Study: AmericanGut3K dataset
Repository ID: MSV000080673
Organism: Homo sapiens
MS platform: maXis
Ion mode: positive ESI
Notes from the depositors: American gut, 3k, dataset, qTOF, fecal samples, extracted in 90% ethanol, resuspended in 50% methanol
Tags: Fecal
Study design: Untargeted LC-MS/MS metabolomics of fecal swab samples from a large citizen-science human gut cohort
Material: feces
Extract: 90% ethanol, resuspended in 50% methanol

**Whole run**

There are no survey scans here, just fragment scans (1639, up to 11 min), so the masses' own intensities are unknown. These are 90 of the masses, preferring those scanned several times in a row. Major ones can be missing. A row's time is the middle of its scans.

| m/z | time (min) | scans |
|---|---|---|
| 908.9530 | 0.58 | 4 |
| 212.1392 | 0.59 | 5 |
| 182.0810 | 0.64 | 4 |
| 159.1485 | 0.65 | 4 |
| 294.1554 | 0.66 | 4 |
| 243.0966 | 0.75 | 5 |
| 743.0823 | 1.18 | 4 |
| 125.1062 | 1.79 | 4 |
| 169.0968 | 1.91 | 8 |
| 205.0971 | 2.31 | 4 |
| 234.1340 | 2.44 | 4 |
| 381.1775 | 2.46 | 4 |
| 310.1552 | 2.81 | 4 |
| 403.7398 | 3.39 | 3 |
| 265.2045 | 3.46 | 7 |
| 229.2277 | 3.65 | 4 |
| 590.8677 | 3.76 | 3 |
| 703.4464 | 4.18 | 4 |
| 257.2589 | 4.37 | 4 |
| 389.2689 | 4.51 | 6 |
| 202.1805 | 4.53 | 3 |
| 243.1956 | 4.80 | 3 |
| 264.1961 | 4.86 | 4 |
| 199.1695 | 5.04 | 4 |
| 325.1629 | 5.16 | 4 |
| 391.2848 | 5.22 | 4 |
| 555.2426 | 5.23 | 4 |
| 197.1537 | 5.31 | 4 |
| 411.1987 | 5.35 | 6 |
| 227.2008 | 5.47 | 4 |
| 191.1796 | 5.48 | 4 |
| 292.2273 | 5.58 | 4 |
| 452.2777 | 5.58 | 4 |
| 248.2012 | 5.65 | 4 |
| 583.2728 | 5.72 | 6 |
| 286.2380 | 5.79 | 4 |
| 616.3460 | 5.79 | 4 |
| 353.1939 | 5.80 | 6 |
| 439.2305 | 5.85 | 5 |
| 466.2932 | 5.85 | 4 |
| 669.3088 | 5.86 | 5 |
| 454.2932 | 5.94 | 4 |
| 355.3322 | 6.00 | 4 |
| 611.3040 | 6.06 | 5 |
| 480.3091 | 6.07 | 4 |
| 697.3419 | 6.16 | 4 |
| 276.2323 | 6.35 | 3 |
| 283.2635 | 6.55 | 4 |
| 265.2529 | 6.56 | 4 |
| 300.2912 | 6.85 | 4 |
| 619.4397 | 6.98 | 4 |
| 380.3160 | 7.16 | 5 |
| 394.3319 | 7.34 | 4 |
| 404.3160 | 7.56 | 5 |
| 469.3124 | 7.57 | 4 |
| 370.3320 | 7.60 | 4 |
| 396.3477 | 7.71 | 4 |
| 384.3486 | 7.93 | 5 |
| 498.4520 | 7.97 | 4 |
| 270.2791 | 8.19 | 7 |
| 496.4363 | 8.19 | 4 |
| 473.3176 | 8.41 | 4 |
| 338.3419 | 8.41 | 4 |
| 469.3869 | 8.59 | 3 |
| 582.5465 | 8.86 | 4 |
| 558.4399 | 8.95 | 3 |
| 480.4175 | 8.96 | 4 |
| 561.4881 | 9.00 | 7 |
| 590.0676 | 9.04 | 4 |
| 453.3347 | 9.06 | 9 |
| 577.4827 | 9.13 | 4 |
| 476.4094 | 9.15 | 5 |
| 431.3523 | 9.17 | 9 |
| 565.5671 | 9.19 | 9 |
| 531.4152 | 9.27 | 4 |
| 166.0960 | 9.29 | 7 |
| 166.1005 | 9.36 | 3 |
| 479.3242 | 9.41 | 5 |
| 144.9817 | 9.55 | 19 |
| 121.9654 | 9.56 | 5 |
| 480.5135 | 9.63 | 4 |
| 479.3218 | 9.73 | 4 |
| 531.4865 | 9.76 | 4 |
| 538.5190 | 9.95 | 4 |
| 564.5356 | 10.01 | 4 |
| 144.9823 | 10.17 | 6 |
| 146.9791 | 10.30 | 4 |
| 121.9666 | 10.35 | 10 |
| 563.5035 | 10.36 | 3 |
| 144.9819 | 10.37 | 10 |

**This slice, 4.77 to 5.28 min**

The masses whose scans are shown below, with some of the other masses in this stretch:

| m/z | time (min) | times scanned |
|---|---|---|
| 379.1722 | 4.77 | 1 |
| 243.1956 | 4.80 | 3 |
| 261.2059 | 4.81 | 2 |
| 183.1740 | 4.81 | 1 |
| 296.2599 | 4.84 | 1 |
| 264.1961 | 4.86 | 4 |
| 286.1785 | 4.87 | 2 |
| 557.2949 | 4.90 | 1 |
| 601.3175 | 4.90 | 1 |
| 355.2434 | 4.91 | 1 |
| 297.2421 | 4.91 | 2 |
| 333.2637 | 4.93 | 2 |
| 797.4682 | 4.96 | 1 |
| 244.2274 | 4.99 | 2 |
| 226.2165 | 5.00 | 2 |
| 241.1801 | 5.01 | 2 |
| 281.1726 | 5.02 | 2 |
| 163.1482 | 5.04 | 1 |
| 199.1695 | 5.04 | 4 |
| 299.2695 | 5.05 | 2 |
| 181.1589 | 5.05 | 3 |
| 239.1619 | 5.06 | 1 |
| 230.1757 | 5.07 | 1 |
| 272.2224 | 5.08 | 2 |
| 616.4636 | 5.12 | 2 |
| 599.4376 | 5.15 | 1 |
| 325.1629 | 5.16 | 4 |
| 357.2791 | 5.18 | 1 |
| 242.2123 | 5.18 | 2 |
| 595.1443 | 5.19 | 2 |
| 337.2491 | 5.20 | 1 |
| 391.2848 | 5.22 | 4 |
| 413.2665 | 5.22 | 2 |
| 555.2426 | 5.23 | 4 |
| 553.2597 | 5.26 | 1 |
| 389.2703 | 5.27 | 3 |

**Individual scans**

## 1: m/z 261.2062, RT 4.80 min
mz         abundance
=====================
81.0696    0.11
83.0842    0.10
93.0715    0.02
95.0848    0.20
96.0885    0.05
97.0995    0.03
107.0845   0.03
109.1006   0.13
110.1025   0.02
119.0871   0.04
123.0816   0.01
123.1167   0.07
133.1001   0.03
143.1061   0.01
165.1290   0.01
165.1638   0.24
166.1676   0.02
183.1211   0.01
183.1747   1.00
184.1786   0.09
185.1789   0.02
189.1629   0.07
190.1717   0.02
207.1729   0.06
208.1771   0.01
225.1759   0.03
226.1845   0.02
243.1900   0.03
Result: C14H29O4+; most likely C14H28O4 as [M+H]+. No structure assigned. (p = 0.99).
Ranked candidates for C14H28O4 [M+H]+:
  3,11-dihydroxy-6,8-dimethyldodecanoic acid, CC(O)CCC(C)CC(C)CCC(O)CC(=O)O 0.17
  3,14-dihydroxymyristic acid, O=C(O)CC(O)CCCCCCCCCCCO 0.07
  CCCCCCCCCC(O)CC(O)CC(=O)O (in silico) 0.06
  Ipurolic acid, CCCC(O)CCCCCCCC(O)CC(=O)O 0.04
  3,5-dihydroxy-6,8,8-trimethylundecanoic acid, CCCC(C)(C)CC(C)C(O)CC(O)CC(=O)O 0.03
  none of these 0.63
Peaks:
  81.0696 C6H9+
  95.0848 C7H11+
  109.1006 C8H13+
  123.1167 C9H15+
  165.1638 C12H21+
  183.1747 C12H23O+
  189.1629 C14H21+

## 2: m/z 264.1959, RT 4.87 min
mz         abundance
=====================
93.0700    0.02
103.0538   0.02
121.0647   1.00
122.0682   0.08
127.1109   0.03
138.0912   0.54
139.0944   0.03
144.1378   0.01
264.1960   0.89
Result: C16H25NO2, [M+H]+, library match (level 2). SMILES C(CCCCCC)C(=O)NCCc1ccc(O)cc1.
Peaks:
  93.0700 C7H9+
  103.0538 C8H7+
  121.0647 C8H9O+
  127.1109 C8H15O+
  138.0912 C8H12NO+
  144.1378 C8H18NO+
  264.1960 C16H26NO2+ (precursor)

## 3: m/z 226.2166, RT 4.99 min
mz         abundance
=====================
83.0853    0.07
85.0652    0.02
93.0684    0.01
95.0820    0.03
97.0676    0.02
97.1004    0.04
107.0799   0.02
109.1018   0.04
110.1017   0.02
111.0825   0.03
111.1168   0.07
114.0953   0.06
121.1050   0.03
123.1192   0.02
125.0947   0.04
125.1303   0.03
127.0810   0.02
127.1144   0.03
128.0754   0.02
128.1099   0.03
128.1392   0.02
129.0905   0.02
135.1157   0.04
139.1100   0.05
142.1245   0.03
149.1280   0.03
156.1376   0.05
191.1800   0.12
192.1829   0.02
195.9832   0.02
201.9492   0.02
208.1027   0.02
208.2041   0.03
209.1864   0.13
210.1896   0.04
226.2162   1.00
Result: Composition C14H28NO+; not identified further.

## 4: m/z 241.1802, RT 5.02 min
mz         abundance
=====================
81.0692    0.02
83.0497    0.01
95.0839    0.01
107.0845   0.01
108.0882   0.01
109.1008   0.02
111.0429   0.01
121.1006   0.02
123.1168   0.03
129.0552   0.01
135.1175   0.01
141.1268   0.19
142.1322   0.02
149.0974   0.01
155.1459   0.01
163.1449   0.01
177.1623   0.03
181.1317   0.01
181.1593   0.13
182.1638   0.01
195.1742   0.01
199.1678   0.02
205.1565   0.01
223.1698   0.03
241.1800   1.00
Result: C14H25O3+; most likely C14H24O3 as [M+H]+. No structure assigned. (p = 0.86).
Ranked candidates for C14H24O3 [M+H]+:
  CCCCCCCCC(=O)CC1CCC(=O)O1 (in silico) 0.19
  none of these 0.81
Peaks:
  81.0692 C6H9+
  83.0497 C5H7O+
  109.1008 C8H13+
  121.1006 C9H13+
  123.1168 C9H15+
  129.0552 C6H9O3+
  141.1268 C9H17O+
  181.1593 C12H21O+
  223.1698 C14H23O2+
  241.1800 C14H25O3+ (precursor)

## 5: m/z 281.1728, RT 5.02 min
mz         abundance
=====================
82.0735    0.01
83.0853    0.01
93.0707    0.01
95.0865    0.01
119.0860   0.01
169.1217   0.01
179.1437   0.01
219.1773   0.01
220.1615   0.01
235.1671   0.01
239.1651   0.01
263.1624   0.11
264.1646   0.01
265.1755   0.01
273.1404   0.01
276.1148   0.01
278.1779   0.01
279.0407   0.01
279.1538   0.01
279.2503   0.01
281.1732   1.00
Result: Best ion formula, uncertain: C14H26NaO4+. (p = 0.74).
Peaks:
  83.0853 C6H11+
  93.0707 C7H9+
  119.0860 C9H11+
  169.1217 C10H17O2+
  179.1437 C12H19O+
  235.1671 C13H24NaO2+
  263.1624 C14H24NaO3+
  281.1732 C14H26NaO4+ (precursor)

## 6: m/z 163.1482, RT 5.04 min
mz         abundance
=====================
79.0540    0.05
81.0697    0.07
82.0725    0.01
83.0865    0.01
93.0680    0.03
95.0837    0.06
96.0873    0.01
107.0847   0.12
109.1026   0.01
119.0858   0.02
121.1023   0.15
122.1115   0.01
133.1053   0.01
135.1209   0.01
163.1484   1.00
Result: Composition C12H19+; not identified further. This scan alone may not settle the call. (p = 0.98).
Peaks:
  79.0540 C6H7+
  81.0697 C6H9+
  107.0847 C8H11+
  119.0858 C9H11+
  163.1484 C12H19+ (precursor)

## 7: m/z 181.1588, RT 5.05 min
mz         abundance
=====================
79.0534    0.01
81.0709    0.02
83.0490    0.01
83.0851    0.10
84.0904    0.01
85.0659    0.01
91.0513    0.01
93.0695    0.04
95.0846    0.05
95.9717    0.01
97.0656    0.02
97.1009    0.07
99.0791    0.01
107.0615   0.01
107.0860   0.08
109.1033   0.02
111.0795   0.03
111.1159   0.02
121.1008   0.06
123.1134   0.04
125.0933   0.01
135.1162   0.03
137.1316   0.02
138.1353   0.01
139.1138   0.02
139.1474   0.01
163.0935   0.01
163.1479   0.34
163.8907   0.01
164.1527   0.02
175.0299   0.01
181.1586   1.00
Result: Composition C12H21O+; not identified further. May be an in-source fragment. (p = 1.00).
Peaks:
  83.0851 C6H11+
  93.0695 C7H9+
  95.0846 C7H11+
  97.0656 C6H9O+
  97.1009 C7H13+
  107.0860 C8H11+
  111.0795 C7H11O+
  111.1159 C8H15+
  121.1008 C9H13+
  135.1162 C10H15+
  137.1316 C10H17+
  163.1479 C12H19+
  181.1586 C12H21O+ (precursor)

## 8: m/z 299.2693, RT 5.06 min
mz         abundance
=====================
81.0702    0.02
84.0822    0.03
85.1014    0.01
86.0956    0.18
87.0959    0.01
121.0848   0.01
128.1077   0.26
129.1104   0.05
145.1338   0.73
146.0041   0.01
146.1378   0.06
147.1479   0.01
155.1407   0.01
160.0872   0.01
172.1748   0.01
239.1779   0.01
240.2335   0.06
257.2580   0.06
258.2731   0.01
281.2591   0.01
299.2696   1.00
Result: Best ion formula, uncertain: C17H35N2O2+. This scan alone may not settle the call. (p = 0.72).
Peaks:
  86.0956 C5H12N+
  128.1077 C7H14NO+
  145.1338 C7H17N2O+
  257.2580 C15H33N2O+
  299.2696 C17H35N2O2+ (precursor)

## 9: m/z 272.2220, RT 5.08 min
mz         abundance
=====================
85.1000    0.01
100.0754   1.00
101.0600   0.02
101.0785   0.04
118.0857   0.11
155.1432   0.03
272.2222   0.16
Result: C15H30NO3+; most likely C15H29NO3 as [M+H]+. No structure assigned. (p = 0.97).
Peaks:
  100.0754 C5H10NO+
  118.0857 C5H12NO2+
  272.2222 C15H30NO3+ (precursor)

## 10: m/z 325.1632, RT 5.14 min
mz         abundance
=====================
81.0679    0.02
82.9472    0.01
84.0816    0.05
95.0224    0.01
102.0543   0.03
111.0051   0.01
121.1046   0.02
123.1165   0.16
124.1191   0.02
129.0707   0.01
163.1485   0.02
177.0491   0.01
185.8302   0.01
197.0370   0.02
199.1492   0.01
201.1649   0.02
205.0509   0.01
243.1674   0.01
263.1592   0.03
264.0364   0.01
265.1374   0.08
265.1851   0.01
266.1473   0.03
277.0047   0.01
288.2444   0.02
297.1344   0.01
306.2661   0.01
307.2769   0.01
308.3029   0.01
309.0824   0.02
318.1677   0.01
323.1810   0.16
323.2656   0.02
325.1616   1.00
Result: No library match. Formula: undetermined. Fragments with one fitting formula: 163.1485 C12H19+, 123.1165 C9H15+, 102.0543 C4H8NO2+.

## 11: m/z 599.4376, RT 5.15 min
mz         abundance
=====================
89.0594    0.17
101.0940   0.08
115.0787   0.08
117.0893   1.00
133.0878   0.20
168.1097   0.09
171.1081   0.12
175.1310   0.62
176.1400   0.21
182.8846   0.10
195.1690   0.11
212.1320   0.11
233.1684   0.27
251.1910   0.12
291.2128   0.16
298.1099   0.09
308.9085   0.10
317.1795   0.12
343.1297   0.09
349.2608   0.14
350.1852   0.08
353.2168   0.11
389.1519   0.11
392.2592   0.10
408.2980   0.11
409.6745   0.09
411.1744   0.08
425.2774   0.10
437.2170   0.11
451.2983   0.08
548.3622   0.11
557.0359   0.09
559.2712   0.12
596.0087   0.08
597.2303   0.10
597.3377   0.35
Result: Composition C30H63O11+; not identified further. This scan alone may not settle the call. Much of the strong signal is not assigned to this ion.

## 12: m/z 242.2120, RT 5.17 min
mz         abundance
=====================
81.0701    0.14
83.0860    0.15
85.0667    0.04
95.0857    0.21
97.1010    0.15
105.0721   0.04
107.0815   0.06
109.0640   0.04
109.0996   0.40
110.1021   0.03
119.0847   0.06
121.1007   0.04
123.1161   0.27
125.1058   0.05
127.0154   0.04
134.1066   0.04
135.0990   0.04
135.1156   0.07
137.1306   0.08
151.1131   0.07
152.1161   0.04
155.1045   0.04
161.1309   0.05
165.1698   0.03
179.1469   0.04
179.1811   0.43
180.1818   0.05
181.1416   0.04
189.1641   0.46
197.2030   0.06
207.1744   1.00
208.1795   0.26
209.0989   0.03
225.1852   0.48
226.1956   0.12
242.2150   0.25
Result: C14H28NO2+; most likely C14H24O2 as [M+NH4]+. No structure assigned. (p = 0.92).
Peaks:
  81.0701 C6H9+
  83.0860 C6H11+
  95.0857 C7H11+
  97.1010 C7H13+
  119.0847 C9H11+
  123.1161 C9H15+
  189.1641 C14H21+
  207.1744 C14H23O+
  225.1852 C14H25O2+

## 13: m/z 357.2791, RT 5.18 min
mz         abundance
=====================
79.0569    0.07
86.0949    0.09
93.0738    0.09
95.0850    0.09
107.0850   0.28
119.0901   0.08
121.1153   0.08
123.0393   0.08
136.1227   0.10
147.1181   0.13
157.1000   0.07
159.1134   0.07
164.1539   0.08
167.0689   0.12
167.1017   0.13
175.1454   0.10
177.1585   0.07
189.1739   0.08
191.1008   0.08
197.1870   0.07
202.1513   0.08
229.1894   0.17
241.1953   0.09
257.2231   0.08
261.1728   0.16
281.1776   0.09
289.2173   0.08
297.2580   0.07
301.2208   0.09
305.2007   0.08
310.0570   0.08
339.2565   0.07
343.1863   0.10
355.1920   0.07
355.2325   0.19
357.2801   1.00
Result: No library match. Formula: undetermined. Neutral losses: C2H4O2 to 297.2580, C5H8 to 289.2173. Fragments with one fitting formula: 107.0850 C8H11+, 95.0850 C7H11+.

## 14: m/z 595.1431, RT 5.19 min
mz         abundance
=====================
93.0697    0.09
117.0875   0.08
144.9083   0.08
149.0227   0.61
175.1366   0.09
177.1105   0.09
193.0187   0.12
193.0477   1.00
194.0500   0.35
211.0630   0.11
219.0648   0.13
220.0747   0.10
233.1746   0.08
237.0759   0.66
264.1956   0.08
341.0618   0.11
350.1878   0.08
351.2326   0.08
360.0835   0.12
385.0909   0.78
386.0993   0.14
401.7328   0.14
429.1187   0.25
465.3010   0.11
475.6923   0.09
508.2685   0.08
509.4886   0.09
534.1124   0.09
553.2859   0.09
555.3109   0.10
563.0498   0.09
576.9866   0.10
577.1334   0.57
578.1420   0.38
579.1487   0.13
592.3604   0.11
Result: Composition C30H27O13+; not identified further. (p = 0.99).
Peaks:
  93.0697 C7H9+
  149.0227 C8H5O3+
  219.0648 C12H11O4+
  237.0759 C12H13O5+
  360.0835 C18H16O8+•
  385.0909 C20H17O8+
  386.0993 C20H18O8+•
  429.1187 C22H21O9+
  577.1334 C30H25O12+
  578.1420 C30H26O12+•

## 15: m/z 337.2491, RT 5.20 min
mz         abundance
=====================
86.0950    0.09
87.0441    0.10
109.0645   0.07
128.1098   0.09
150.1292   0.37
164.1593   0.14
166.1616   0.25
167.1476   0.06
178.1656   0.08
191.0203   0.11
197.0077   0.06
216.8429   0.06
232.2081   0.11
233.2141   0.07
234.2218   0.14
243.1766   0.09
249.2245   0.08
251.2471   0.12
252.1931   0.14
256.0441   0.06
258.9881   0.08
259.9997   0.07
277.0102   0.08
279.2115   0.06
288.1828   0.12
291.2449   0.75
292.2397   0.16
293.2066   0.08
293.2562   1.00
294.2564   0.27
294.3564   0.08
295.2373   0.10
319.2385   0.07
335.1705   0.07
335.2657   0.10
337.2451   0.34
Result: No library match. Formula: undetermined. Neutral losses: C2H2O to 295.2373, C3H2O3 to 251.2471. Fragments with one fitting formula: 109.0645 C7H9O+, 87.0441 C4H7O2+.

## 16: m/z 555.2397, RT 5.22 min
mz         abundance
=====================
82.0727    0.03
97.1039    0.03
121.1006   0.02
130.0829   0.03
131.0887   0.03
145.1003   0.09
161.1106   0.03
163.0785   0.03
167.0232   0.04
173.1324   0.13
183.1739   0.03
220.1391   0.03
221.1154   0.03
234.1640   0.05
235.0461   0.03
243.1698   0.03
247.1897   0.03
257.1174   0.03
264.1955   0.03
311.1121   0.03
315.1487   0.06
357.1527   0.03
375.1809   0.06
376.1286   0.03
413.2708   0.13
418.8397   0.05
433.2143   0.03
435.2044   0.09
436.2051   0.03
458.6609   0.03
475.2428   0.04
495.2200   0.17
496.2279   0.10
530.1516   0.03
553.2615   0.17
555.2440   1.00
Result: Best ion formula, uncertain: C25H40NaO12+. This scan alone may not settle the call.

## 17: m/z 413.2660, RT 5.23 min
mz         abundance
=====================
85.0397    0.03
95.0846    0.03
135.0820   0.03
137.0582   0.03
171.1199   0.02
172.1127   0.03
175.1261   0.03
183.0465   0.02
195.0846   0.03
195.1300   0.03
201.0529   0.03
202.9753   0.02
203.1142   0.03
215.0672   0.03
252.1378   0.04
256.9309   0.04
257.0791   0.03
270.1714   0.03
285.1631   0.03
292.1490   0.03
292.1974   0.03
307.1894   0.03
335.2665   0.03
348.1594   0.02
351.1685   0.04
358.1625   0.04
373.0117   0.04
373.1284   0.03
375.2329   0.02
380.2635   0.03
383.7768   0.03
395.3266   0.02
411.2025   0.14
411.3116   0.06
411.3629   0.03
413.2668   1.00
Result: Best ion formula, uncertain: C24H38NaO4+. This scan alone may not settle the call.

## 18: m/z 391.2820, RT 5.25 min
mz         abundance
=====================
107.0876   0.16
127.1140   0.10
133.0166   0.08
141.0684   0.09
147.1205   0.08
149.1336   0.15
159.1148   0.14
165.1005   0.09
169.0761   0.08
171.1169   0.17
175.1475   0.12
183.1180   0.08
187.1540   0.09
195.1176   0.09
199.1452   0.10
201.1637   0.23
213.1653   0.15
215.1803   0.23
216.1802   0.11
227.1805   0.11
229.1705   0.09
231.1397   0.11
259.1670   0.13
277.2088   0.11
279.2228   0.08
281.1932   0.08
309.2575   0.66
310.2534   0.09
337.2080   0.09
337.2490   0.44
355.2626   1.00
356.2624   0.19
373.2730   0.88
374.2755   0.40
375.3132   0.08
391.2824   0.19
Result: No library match. Formula: undetermined. Neutral losses: 3 H2O to 337.2490. Fragments with one fitting formula: 171.1169 C13H15+.

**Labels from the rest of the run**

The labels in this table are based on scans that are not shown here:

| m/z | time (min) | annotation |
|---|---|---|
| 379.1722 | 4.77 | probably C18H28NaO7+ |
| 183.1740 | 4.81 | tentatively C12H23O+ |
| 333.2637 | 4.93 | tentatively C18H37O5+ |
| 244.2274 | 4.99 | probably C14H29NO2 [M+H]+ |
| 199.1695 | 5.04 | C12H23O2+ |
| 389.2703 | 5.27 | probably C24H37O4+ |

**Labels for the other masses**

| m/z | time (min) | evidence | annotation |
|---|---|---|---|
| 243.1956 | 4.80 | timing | probably [M+H-H2O]+ of the molecule that gives 261.2059 (C14H28O4) |
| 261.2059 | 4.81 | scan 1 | probably C14H28O4 [M+H]+ |
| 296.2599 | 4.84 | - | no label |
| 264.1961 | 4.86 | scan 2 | putatively CCCCCCCC(=O)NCCc1ccc(O)cc1, C16H25NO2 [M+H]+ |
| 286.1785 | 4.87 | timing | probably [M+Na]+ of the molecule that gives 264.1961 (putatively CCCCCCCC(=O)NCCc1ccc(O)cc1) |
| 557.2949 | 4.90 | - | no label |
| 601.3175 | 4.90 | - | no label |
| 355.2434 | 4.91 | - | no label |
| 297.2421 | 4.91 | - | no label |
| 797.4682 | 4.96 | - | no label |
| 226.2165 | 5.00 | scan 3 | probably C14H28NO+ |
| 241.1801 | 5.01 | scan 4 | probably C14H24O3 [M+H]+ |
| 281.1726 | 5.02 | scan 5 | tentatively C14H26NaO4+ |
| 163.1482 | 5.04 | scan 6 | probably C12H19+ |
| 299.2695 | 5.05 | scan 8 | tentatively C17H35N2O2+ |
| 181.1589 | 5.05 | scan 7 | C12H21O+ |
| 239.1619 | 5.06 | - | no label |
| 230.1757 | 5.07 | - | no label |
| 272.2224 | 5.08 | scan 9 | probably C15H29NO3 [M+H]+ |
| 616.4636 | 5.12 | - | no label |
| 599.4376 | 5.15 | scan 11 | probably C30H63O11+ (the spectrum may be mixed) |
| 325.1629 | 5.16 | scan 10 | no label |
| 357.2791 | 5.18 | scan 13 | no label |
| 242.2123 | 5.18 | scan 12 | probably C14H24O2 [M+NH4]+ |
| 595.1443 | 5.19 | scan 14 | C30H27O13+ |
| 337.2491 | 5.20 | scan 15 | no label |
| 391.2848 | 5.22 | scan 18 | no label |
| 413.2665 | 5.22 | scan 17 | tentatively C24H38NaO4+ |
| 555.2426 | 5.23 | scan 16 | tentatively C25H40NaO12+ |
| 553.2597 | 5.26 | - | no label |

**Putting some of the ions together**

- At 4.81 min, 2 masses probably come from one molecule, C14H28O4: 261.2059 [M+H]+ and 243.1956 [M+H-H2O]+.
- At 4.86 min, 2 masses probably come from one molecule, putatively CCCCCCCC(=O)NCCc1ccc(O)cc1 (C16H25NO2): 264.1961 [M+H]+ and 286.1785 [M+Na]+.